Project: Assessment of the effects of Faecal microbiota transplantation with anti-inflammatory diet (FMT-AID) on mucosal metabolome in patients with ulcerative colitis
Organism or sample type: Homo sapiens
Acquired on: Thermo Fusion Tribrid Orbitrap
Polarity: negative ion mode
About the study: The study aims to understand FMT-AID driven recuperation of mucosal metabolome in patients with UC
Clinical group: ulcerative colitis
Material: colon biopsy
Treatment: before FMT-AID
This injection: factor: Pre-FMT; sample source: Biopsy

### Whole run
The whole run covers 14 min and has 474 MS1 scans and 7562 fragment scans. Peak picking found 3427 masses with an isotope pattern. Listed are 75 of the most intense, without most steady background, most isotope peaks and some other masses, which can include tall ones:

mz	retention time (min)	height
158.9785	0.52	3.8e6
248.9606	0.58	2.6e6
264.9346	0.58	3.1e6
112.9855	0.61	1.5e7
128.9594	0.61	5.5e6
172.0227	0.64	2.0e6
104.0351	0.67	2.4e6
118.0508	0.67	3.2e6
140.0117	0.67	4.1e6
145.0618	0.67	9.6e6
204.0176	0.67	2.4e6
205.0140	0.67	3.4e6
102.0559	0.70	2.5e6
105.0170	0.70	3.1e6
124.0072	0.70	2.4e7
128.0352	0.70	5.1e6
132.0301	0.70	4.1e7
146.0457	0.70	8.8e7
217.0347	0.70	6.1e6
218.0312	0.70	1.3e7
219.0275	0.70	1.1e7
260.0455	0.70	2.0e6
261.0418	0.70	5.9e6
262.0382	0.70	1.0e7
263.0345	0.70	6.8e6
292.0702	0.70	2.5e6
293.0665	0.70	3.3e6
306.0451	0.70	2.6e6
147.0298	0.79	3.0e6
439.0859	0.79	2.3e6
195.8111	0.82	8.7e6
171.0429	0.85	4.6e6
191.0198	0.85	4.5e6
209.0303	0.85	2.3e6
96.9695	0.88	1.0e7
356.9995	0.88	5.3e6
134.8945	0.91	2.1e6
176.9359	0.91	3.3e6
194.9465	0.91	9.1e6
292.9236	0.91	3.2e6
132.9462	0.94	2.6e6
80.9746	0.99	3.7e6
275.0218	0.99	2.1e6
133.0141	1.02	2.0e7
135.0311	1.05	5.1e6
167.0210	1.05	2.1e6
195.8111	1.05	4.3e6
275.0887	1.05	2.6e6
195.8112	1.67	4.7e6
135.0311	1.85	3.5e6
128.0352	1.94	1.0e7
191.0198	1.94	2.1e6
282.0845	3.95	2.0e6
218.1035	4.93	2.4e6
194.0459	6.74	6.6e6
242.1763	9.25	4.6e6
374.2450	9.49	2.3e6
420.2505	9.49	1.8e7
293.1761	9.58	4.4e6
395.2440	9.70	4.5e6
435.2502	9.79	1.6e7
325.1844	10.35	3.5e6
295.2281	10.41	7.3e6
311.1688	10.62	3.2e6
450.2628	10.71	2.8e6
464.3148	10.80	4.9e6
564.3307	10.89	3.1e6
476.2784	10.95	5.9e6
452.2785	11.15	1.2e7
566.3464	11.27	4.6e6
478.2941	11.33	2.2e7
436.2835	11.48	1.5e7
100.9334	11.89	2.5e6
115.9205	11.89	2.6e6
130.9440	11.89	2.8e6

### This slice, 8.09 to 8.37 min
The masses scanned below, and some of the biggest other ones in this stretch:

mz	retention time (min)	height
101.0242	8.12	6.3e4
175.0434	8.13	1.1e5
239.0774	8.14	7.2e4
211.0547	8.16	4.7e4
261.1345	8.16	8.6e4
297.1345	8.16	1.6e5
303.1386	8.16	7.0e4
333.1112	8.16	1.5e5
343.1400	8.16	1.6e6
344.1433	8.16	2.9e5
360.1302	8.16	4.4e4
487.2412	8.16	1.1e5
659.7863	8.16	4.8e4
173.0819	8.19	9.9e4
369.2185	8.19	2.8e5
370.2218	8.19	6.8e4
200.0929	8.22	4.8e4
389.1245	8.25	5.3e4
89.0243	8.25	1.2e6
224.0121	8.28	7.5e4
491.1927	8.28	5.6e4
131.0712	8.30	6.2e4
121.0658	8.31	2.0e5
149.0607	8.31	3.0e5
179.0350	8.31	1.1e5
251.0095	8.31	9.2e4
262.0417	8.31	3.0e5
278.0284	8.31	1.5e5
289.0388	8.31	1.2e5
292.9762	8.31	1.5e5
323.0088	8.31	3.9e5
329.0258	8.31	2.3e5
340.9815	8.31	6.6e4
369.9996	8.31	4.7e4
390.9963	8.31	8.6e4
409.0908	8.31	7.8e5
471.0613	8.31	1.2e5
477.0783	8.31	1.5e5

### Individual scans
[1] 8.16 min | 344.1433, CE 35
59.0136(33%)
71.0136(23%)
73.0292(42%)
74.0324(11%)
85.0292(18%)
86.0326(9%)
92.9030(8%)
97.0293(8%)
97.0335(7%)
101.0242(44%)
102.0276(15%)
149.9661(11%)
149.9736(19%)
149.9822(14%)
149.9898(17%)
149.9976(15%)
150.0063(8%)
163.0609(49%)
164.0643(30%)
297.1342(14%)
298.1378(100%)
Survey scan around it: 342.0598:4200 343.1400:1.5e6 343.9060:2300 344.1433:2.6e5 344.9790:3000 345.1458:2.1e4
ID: The ion is C16H23O8-. What was isolated is the M+1 isotope of that ion.

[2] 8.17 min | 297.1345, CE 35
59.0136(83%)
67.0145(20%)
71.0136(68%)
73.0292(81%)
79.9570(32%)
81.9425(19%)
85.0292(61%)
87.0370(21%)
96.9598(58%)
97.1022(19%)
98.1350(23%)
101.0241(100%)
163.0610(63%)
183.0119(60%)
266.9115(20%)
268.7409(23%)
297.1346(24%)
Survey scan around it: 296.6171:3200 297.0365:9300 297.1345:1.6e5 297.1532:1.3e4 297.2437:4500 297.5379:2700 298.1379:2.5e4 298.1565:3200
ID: Likely formula C15H22O6 ([M-H]-, ion C15H21O6-).
Candidates for C15H22O6 [M-H]-, with the chance of each:
- 0.24 2-[2-(4-methoxyphenyl)ethoxy]-6-methyloxane-3,4,5-triol, COc1ccc(CCOC2OC(C)C(O)C(O)C2O)cc1
- 0.76 other
Peaks:
- 297.1346: C15H21O6- (precursor)
- 163.0610: C6H11O5-
- 101.0241: C4H5O3-
- 97.1022: C7H13-
- 85.0292: C4H5O2-
- 73.0292: C3H5O2-
- 71.0136: C3H3O2-
- 59.0136: C2H3O2-

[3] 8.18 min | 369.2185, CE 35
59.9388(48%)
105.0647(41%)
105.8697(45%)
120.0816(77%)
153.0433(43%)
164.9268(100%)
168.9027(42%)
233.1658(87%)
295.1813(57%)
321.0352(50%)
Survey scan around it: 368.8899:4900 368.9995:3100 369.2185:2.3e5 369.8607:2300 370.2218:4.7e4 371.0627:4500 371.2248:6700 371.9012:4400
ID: Tentative composition C22H29N2O3-. This scan alone may not settle the call. Much of the strong signal is not assigned to this ion.

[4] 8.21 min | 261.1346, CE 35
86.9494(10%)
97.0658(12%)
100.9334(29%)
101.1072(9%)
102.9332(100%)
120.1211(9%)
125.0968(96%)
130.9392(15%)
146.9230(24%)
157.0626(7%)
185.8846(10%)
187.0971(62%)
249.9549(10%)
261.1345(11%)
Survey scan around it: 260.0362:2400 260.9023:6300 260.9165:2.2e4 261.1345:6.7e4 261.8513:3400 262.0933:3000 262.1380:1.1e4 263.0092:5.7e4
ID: The ion is C12H21O6-.

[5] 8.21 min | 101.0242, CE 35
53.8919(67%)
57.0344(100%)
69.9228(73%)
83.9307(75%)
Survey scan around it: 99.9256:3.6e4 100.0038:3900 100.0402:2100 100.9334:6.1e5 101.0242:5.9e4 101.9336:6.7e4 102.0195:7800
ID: Tentative composition C4H5O3-. The spectrum may be mixed.

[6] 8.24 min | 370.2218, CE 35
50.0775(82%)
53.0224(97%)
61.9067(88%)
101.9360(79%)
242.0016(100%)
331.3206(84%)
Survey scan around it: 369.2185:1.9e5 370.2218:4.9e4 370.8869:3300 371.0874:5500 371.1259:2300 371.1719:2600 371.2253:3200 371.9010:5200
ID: Tentative composition C22H29N2O3-. What was isolated is the M+1 isotope of that ion.

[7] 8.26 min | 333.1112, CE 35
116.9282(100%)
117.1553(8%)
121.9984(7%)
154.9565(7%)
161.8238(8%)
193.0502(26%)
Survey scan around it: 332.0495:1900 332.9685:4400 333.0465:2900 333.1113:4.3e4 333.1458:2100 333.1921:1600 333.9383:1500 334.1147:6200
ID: Comes out with scan 2, and together they fit one molecule, C15H22O6, as [M-H]- there and [M+Cl]- here. That would make the ion C15H22ClO6-.

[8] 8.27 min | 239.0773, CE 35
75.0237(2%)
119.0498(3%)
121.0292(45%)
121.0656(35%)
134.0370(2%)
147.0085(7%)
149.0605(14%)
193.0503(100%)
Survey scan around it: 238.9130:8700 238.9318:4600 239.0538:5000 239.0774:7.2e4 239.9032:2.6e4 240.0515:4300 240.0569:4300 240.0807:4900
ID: Tentative composition C8H15O8-. This scan alone may not settle the call. Much of the strong signal is not assigned to this ion.

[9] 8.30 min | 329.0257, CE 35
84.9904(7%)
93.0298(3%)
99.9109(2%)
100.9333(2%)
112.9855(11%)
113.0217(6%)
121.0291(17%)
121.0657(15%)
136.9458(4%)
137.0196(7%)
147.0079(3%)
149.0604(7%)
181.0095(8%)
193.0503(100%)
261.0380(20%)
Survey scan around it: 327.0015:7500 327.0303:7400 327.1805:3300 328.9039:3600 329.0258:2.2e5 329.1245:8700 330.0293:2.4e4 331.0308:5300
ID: Candidate ion formulas, none certain: C11H9N2O10- 0.26. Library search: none.

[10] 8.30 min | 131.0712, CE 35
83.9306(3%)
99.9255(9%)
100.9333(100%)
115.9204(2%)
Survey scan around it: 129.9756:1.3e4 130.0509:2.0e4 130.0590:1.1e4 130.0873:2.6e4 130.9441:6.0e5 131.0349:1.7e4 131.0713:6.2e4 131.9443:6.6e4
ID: Likely inorganic or metal-containing ion. The spectrum may be mixed.

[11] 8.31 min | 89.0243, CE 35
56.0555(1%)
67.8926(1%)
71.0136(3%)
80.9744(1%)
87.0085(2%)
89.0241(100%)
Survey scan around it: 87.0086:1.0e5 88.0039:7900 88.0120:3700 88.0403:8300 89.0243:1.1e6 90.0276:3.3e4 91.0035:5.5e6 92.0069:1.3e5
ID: Likely formula C3H6O3 ([M-H]-, ion C3H5O3-).

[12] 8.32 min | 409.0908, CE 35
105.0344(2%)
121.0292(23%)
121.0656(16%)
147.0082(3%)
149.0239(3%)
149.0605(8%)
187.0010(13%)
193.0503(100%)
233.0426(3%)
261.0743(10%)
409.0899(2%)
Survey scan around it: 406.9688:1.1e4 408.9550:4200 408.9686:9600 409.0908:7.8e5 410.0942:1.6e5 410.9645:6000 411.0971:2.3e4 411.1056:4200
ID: Likely formula C20H20O8 ([M+Na-2H]-, ion C20H18NaO8-). This ion alone may not settle the call.
Peaks:
- 409.0899: C20H18NaO8- (precursor)
- 261.0743: C12H14NaO5-
- 193.0503: C10H9O4-
- 149.0605: C9H9O2-
- 121.0656: C8H9O-
- 121.0292: C7H5O2-

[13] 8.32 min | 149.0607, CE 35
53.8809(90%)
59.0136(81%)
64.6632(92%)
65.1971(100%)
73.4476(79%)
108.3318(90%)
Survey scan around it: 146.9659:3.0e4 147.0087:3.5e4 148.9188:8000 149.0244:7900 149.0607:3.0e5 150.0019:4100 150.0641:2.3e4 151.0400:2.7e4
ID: The ion is C9H9O2-. This scan alone may not settle the call. Much of the strong signal is not assigned to this ion.

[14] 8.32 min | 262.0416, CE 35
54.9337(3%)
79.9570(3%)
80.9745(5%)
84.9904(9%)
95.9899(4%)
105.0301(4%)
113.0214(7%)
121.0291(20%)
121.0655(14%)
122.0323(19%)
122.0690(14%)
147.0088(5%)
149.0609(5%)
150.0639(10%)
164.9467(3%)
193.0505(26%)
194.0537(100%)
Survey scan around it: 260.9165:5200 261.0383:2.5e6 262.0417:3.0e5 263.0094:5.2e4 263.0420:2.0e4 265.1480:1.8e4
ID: Likely inorganic or metal-containing ion. This scan alone may not settle the call.

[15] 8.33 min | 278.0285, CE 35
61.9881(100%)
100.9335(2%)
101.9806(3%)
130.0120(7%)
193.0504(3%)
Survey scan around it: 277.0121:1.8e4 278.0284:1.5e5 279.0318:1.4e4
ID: Candidate ion formulas, none certain: C5H13NO10P- 0.54. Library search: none.

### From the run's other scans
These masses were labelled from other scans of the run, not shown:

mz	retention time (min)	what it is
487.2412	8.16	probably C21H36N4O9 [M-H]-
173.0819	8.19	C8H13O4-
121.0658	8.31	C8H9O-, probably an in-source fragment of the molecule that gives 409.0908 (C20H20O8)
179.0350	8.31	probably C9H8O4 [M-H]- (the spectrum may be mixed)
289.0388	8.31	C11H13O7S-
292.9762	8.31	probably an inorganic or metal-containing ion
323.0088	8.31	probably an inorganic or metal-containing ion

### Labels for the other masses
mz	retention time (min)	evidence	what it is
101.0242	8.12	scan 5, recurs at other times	tentatively C4H5O3- (the spectrum may be mixed) (perhaps background, or a peak's tail)
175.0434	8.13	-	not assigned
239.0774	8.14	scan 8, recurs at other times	tentatively C8H15O8- (the spectrum may be mixed) (perhaps background, or a peak's tail)
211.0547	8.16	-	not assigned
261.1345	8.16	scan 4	probably C12H21O6-
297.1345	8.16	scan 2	probably C15H22O6 [M-H]-
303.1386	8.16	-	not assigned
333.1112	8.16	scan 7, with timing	probably [M+Cl]- of the molecule that gives 297.1345 (C15H22O6)
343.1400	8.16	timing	probably [M+HCOO]- of the molecule that gives 297.1345 (C15H22O6)
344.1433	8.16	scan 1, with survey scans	probably an isotope peak of 343.1400
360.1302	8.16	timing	probably [M+NO3]- of the molecule that gives 297.1345 (C15H22O6)
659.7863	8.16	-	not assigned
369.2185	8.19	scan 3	tentatively C22H29N2O3- (the spectrum may be mixed)
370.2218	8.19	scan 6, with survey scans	probably an isotope peak of 369.2185
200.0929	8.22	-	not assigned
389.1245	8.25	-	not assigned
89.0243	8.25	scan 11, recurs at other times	probably C3H6O3 [M-H]- (perhaps background, or a peak's tail)
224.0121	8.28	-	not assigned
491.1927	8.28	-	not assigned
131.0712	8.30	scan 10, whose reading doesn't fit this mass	not assigned
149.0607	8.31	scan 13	probably C9H9O2- (the spectrum may be mixed)
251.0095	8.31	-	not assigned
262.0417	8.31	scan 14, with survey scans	probably an isotope peak of 261.0383
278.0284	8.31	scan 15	not assigned
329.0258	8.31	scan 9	not assigned
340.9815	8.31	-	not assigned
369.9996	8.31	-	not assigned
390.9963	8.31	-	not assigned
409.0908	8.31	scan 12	probably C20H20O8 [M+Na-2H]-
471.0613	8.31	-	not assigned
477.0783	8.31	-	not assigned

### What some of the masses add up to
- At 8.16 min, 4 masses probably come from one molecule, C15H22O6: 297.1345 [M-H]-, 343.1400 [M+HCOO]-, 333.1112 [M+Cl]- and 360.1302 [M+NO3]-.
- At 8.31 min, 2 masses probably come from one molecule, C20H20O8: 409.0908 [M+Na-2H]- and 121.0658 fragment.